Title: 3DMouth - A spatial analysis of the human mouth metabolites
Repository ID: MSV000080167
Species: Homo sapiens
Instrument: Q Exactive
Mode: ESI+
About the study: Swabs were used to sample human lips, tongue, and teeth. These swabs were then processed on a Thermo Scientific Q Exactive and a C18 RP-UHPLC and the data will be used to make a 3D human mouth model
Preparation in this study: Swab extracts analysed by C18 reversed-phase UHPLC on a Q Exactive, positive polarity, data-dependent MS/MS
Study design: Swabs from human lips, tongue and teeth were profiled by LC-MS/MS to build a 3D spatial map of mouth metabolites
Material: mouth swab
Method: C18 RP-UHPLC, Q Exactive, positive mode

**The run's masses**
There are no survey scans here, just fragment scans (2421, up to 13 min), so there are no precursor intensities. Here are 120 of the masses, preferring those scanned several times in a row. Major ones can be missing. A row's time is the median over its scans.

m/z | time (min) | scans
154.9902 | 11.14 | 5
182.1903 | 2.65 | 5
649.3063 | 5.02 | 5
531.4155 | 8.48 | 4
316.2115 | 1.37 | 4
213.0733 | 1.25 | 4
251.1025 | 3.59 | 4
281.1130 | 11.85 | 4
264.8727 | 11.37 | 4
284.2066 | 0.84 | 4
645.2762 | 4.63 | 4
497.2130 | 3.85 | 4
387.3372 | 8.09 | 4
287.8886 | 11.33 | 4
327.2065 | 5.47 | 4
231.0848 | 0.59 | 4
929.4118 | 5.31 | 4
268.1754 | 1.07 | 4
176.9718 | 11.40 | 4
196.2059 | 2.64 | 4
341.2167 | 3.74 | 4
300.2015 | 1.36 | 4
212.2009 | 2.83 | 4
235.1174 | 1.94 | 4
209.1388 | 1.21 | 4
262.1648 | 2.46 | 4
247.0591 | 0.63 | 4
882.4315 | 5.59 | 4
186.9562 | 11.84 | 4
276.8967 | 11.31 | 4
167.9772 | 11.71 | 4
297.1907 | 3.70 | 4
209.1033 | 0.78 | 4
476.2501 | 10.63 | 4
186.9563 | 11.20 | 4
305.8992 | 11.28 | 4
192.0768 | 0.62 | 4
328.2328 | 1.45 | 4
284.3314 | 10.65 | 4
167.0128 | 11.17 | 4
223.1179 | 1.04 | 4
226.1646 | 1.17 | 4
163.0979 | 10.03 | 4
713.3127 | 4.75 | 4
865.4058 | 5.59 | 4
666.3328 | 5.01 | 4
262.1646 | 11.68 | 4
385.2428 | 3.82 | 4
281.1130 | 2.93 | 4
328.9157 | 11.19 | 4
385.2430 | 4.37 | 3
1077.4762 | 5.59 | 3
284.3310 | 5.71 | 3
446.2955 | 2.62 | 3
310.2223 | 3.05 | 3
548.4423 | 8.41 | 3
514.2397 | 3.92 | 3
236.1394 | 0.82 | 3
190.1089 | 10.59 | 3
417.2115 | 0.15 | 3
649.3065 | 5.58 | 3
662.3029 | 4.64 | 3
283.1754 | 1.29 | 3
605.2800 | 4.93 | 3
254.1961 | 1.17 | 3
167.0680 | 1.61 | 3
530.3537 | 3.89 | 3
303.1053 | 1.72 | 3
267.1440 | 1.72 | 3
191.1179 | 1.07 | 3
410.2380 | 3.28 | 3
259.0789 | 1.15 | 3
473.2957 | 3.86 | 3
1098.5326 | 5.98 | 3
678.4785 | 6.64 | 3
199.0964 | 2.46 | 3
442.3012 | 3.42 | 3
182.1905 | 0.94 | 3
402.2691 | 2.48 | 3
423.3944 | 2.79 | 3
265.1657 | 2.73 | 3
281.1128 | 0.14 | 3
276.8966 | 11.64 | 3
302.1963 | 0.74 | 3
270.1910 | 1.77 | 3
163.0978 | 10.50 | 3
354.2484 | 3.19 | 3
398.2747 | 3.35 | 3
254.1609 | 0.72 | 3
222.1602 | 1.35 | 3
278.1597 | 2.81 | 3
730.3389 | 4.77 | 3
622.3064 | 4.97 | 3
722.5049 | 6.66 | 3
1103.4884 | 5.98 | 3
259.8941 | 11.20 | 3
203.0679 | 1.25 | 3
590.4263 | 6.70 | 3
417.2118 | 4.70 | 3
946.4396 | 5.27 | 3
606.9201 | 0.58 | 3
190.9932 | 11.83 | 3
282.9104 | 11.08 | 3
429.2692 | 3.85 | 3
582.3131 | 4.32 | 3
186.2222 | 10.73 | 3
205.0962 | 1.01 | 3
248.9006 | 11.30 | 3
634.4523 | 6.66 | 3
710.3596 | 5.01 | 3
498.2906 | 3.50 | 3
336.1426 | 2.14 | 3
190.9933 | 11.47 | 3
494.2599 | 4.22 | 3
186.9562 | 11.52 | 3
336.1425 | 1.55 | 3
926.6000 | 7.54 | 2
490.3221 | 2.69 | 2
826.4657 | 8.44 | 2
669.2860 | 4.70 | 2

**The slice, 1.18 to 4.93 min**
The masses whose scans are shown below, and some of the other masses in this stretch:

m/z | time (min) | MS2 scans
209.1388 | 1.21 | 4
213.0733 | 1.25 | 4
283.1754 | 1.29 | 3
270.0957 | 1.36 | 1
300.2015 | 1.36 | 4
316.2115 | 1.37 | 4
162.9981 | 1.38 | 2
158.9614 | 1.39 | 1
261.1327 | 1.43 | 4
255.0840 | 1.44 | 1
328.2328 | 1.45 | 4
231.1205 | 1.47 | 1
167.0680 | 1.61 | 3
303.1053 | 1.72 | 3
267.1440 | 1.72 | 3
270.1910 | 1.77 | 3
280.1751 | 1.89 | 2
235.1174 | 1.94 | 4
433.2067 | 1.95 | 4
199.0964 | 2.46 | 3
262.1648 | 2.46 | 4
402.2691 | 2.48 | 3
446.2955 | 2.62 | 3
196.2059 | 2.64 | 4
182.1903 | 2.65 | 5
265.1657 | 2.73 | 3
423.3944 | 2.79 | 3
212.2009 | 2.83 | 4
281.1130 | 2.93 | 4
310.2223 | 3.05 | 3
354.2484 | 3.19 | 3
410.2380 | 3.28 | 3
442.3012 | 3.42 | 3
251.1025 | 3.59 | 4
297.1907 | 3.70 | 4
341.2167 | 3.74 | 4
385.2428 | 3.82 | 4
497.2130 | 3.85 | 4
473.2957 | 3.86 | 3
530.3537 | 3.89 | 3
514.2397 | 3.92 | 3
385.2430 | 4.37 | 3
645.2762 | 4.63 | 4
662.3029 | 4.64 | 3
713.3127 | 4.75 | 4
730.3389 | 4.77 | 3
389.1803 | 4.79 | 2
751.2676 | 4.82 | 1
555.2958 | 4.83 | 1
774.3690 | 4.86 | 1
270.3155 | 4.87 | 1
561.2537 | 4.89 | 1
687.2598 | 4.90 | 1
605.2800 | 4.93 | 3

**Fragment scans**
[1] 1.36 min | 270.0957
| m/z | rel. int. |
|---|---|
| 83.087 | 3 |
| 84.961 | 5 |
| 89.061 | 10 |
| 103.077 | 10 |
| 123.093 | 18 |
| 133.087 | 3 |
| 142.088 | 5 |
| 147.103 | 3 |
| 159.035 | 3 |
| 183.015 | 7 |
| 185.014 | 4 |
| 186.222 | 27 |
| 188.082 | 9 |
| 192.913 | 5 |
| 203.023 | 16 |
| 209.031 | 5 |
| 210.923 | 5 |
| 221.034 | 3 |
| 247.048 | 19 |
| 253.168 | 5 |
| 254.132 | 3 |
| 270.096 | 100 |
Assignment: Small ions: 142.088 C7H12NO2+, 123.093 C7H11N2+, 103.077 C5H11O2+, 89.061 C4H9O2+, 83.087 C6H11+.

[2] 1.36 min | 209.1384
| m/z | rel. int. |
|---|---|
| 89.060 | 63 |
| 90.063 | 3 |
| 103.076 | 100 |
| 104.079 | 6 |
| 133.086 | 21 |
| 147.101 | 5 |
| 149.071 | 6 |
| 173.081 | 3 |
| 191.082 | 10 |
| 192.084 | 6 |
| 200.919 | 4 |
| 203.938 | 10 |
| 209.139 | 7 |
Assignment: Likely COCCOCCOCCOCCO (C9H20O5, [M+H]+).
Ranked candidates for C9H20O5 [M+H]+: 0.73 COCCOCCOCCOCCO | 0.27 other
Peaks: m/z 209.139 C9H21O5+ (precursor) | m/z 147.101 C7H15O3+ (piece *CCOCCOCCOC) | m/z 103.076 C5H11O2+ (piece *CCOCCOC) | m/z 89.060 C4H9O2+

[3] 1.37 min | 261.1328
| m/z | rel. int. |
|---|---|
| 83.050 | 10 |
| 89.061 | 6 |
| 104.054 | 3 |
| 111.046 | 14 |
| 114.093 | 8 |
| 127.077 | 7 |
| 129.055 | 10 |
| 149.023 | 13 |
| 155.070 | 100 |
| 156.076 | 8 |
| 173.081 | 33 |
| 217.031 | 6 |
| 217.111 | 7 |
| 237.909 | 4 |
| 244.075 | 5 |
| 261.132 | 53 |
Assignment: Reads as magnesium adduct ion (MgC12H19N3O2+).

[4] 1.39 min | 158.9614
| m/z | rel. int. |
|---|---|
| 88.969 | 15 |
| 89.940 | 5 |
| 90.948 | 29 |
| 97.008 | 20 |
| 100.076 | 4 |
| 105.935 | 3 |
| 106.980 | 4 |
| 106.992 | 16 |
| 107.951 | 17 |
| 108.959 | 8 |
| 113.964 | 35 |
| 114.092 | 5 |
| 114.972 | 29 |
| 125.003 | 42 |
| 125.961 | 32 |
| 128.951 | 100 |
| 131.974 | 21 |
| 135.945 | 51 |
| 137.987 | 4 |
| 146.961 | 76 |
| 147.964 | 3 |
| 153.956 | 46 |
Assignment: Likely salt cluster ion.

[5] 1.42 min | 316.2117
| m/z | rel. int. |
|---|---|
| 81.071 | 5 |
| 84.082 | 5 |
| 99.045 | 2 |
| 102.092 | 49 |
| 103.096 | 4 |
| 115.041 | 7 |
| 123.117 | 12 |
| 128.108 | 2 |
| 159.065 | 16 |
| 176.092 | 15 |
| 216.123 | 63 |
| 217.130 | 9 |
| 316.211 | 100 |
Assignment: [M+H]+ of C16H29NO5; best candidate, uncertain: COC(=O)CCC(=O)OCCN1C(C)(C)CC(O)CC1(C)C.
Ranked candidates for C16H29NO5 [M+H]+: 0.63 COC(=O)CCC(=O)OCCN1C(C)(C)CC(O)CC1(C)C | 0.06 C=C(CC(=O)OC)OOCCN1C(C)(C)CC(O)CC1(C)C | 0.03 COC(=O)CCC(=O)OCCN1C(C)(C)CCC(O)C1(C)C | 0.28 other
Peaks: m/z 316.211 C16H30NO5+ (precursor) | m/z 216.123 C10H18NO4+ | m/z 176.092 C7H14NO4+ | m/z 159.065 C7H11O4+ | m/z 123.117 C9H15+ | m/z 115.041 C5H7O3+ | m/z 102.092 C5H12NO+ | m/z 84.082 C5H10N+ | m/z 81.071 C6H9+

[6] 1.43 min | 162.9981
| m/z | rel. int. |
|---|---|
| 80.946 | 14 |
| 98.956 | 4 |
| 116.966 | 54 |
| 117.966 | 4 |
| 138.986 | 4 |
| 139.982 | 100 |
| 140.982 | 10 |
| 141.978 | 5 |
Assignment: Likely inorganic or metal-containing ion.

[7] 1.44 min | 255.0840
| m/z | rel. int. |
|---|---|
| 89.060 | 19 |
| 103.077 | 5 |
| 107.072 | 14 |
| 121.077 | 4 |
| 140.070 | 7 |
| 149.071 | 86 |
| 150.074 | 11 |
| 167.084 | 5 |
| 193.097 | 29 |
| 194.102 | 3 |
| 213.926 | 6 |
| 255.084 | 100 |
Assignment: Tentative composition C10H16NaO6+. This ion alone may not settle the call.

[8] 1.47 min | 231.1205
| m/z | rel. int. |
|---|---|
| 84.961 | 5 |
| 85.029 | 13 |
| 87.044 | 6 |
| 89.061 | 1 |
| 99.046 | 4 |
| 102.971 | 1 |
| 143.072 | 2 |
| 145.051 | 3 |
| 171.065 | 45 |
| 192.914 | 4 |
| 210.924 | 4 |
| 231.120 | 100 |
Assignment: Ion C9H20NaO5+, likely [M+Na]+ of C9H20O5; structure open.

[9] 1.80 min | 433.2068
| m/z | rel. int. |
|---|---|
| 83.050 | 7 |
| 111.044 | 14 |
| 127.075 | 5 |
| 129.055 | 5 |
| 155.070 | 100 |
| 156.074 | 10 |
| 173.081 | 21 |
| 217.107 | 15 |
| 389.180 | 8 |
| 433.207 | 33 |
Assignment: [M+H]+ of C20H32O10; best candidate, uncertain: 1,4,7,14,17,20-hexaoxacyclohexacosane-8,13,21,26-tetrone, O=C1CCCCC(=O)OCCOCCOC(=O)CCCCC(=O)OCCOCCO1. Class: Carboxylic acids and derivatives.
Ranked candidates for C20H32O10 [M+H]+: 0.67 1,4,7,14,17,20-hexaoxacyclohexacosane-8,13,21,26-tetrone, O=C1CCCCC(=O)OCCOCCOC(=O)CCCCC(=O)OCCOCCO1 | 0.33 other
Peaks: m/z 433.207 C20H33O10+ (precursor) | m/z 389.180 C18H29O9+ | m/z 217.107 C10H17O5+ | m/z 129.055 C6H9O3+ | m/z 127.075 C7H11O2+ | m/z 111.044 C6H7O2+ | m/z 83.050 C5H7O+

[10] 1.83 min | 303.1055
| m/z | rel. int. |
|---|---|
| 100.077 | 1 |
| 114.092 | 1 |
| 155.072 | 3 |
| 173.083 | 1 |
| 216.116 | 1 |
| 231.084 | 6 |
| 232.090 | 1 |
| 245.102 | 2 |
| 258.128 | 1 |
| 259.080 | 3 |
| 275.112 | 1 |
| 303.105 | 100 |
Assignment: Tentative composition C12H16N4NaO4+. This scan alone may not settle the call.
Peaks: m/z 303.105 C12H16N4NaO4+ (precursor) | m/z 275.112 C11H16N4NaO3+ | m/z 259.080 C10H12N4NaO3+ | m/z 114.092 C6H12NO+ | m/z 100.077 C5H10NO+

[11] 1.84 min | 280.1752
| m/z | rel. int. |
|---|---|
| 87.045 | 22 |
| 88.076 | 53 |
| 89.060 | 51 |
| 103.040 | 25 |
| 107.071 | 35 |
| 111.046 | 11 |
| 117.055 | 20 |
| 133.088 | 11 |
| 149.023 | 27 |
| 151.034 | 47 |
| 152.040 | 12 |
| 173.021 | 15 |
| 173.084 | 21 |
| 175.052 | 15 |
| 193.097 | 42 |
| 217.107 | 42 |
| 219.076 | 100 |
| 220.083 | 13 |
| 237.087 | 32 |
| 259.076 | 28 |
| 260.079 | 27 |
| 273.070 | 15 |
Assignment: Tentative composition C12H26NO6+. This scan alone may not settle the call. Much of the strong signal is not assigned to this ion.

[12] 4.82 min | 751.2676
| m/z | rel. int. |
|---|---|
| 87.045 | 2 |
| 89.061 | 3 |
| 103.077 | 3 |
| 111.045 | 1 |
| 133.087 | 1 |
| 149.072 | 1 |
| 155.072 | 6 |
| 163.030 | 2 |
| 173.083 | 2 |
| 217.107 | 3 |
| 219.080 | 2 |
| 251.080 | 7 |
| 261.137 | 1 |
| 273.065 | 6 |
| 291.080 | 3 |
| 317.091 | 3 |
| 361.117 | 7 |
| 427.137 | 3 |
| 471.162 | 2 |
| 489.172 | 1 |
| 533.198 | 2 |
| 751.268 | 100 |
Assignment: Small ions: 111.045 C6H7O2+, 103.077 C5H11O2+, 89.061 C4H9O2+, 87.045 C4H7O2+.

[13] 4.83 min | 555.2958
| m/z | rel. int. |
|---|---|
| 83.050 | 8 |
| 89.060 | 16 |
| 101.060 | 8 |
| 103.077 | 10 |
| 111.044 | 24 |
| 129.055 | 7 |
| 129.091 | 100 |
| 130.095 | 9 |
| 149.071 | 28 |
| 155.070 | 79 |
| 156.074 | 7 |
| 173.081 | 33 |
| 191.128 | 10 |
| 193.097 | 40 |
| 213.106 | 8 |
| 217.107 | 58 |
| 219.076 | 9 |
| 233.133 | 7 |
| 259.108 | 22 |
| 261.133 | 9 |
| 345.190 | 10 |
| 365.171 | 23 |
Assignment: Tentative composition C27H48NaO8S+. This spectrum alone may not be enough to confirm it.
Peaks: m/z 191.128 C9H19O4+ | m/z 129.091 C7H13O2+ | m/z 129.055 C6H9O3+ | m/z 111.044 C6H7O2+ | m/z 103.077 C5H11O2+ | m/z 101.060 C5H9O2+ | m/z 83.050 C5H7O+

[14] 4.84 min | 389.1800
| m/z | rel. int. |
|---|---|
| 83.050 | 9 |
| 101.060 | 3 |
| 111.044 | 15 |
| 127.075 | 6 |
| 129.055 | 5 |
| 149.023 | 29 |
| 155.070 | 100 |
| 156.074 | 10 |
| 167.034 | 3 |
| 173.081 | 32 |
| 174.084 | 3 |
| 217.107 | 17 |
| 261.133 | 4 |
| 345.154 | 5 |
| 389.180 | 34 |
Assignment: [M+H]+ of C18H28O9; best candidate, uncertain: 1,4,7,14,17-pentaoxacyclotricosane-8,13,18,23-tetrone, O=C1CCCCC(=O)OCCOC(=O)CCCCC(=O)OCCOCCO1.
Ranked candidates for C18H28O9 [M+H]+: 0.65 1,4,7,14,17-pentaoxacyclotricosane-8,13,18,23-tetrone, O=C1CCCCC(=O)OCCOC(=O)CCCCC(=O)OCCOCCO1 | 0.35 other
Peaks: m/z 389.180 C18H29O9+ (precursor) | m/z 345.154 C16H25O8+ | m/z 217.107 C10H17O5+ | m/z 149.023 C8H5O3+ | m/z 129.055 C6H9O3+ | m/z 127.075 C7H11O2+ | m/z 111.044 C6H7O2+ | m/z 83.050 C5H7O+

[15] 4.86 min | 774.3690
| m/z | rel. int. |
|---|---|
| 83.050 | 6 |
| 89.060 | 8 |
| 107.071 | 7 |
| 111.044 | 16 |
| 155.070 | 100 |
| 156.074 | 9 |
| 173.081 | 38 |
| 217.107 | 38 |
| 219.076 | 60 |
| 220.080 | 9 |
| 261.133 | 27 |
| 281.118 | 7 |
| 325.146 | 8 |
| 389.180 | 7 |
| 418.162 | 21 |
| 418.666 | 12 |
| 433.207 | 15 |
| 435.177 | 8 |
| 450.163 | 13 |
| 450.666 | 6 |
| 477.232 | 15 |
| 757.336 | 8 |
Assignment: Small ions: 107.071 C4H11O3+, 89.060 C4H9O2+.

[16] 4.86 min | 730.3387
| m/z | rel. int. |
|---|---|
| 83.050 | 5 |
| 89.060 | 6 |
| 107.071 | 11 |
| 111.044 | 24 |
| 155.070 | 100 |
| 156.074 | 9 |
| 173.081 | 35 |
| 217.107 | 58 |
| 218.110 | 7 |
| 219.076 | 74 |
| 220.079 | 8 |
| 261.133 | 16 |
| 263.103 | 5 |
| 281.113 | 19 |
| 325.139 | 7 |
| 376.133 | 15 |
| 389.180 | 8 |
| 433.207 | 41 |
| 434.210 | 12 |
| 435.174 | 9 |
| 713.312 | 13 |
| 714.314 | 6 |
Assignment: Neutral losses: NH3 to 713.312. Small ions: 107.071 C4H11O3+, 89.060 C4H9O2+.

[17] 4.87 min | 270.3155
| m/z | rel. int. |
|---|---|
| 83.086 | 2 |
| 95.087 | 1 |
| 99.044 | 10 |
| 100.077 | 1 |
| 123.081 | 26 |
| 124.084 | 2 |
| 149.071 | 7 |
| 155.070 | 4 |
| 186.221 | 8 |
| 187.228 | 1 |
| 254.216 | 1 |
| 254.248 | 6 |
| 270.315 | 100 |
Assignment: Tentative composition C18H40N+.

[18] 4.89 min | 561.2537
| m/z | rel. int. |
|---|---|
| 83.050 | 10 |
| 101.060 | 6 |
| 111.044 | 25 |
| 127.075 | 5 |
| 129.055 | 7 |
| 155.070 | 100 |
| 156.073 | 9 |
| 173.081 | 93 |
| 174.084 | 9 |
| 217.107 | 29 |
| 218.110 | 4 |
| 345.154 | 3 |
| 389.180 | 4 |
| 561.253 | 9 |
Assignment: Tentative composition C26H41O13+. This ion alone may not settle the call.
Peaks: m/z 561.253 C26H41O13+ (precursor) | m/z 217.107 C10H17O5+ | m/z 129.055 C6H9O3+ | m/z 127.075 C7H11O2+ | m/z 111.044 C6H7O2+ | m/z 101.060 C5H9O2+ | m/z 83.050 C5H7O+

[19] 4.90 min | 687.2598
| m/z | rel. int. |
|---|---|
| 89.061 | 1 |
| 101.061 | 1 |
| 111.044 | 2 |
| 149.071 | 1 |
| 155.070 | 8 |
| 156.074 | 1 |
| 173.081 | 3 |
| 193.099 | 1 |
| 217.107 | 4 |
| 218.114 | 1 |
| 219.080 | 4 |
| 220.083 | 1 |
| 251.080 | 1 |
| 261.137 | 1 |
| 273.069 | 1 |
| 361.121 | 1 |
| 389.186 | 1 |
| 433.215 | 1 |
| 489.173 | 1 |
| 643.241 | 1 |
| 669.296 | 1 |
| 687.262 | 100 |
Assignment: Ion C30H48KO15+, likely [M+K]+ of C30H48O15; structure open. This ion alone may not settle the call.
Peaks: m/z 687.262 C30H48KO15+ (precursor) | m/z 643.241 C28H44KO14+ | m/z 489.173 C20H34KO11+ | m/z 217.107 C10H17O5+ | m/z 193.099 C10H18KO+ | m/z 111.044 C6H7O2+ | m/z 101.061 C5H9O2+ | m/z 89.061 C4H9O2+

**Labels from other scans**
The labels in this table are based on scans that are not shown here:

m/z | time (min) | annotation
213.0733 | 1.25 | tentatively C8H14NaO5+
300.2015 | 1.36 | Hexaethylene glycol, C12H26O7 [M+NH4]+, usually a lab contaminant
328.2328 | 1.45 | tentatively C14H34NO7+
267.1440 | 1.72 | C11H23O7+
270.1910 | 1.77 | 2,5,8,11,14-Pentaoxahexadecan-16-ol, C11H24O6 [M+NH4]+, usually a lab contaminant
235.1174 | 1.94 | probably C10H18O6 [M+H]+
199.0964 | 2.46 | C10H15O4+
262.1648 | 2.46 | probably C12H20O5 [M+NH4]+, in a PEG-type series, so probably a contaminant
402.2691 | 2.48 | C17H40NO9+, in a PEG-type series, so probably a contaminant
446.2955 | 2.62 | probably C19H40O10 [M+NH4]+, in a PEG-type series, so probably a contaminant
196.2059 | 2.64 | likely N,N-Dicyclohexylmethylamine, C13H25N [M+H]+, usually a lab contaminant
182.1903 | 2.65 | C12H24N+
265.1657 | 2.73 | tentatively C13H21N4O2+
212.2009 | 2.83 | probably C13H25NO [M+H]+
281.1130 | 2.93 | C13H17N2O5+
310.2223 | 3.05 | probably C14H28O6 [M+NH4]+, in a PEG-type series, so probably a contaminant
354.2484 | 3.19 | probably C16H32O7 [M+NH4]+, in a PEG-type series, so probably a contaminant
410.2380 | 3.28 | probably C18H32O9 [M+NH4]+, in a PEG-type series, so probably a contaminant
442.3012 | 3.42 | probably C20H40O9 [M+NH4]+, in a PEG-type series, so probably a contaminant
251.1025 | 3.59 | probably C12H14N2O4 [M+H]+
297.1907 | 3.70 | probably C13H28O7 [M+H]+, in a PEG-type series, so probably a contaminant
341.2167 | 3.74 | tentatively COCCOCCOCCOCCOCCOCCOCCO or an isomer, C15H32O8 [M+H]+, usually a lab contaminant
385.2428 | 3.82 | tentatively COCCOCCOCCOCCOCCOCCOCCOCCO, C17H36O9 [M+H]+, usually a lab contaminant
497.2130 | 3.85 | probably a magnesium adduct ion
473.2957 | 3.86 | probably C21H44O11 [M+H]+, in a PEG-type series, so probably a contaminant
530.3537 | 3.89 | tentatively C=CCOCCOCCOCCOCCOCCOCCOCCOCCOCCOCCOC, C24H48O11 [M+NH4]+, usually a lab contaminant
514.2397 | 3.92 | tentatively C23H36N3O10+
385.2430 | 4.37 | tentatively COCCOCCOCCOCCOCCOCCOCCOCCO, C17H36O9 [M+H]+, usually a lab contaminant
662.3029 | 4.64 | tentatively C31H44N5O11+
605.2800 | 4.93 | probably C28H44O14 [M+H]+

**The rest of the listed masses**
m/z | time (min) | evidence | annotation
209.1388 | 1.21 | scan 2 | likely COCCOCCOCCOCCO, C9H20O5 [M+H]+, usually a lab contaminant
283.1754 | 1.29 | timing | probably [M+H]+ of the molecule that gives 300.2015 (Hexaethylene glycol), usually a lab contaminant
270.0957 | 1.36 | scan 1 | unknown
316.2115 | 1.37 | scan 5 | tentatively COC(=O)CCC(=O)OCCN1C(C)(C)CC(O)CC1(C)C, C16H29NO5 [M+H]+, usually a lab contaminant
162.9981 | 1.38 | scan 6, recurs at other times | probably an inorganic or metal-containing ion (perhaps background, or a peak's tail)
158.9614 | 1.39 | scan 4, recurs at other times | probably a salt cluster ion (perhaps background, or a peak's tail)
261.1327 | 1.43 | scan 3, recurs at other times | probably a magnesium adduct ion (perhaps background, or a peak's tail)
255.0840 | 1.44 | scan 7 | tentatively C10H16NaO6+
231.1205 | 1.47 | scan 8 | probably C9H20O5 [M+Na]+
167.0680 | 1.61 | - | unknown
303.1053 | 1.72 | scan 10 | tentatively C12H16N4NaO4+
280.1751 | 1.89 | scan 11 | tentatively C12H26NO6+ (the spectrum may be mixed)
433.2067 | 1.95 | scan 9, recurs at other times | tentatively 1,4,7,14,17,20-hexaoxacyclohexacosane-8,13,21,26-tetrone, C20H32O10 [M+H]+, usually a lab contaminant (perhaps background, or a peak's tail)
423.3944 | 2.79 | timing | probably [2M+H]+ of the molecule that gives 212.2009 (C13H25NO)
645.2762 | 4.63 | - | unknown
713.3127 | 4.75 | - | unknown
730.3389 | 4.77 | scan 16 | unknown
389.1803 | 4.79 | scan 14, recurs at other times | tentatively 1,4,7,14,17-pentaoxacyclotricosane-8,13,18,23-tetrone, C18H28O9 [M+H]+, usually a lab contaminant (perhaps background, or a peak's tail)
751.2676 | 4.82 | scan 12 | unknown
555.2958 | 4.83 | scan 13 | tentatively C27H48NaO8S+
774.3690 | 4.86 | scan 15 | unknown
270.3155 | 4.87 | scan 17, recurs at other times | tentatively C18H40N+ (perhaps background, or a peak's tail)
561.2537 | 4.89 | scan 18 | tentatively C26H41O13+
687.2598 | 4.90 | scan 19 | probably C30H48O15 [M+K]+

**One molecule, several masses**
- At 1.36 min, 2 masses probably come from one molecule, Hexaethylene glycol (C12H26O7), usually a lab contaminant: 300.2015 [M+NH4]+ and 283.1754 [M+H]+.
- At 2.83 min, 2 masses probably come from one molecule, C13H25NO: 212.2009 [M+H]+ and 423.3944 [2M+H]+.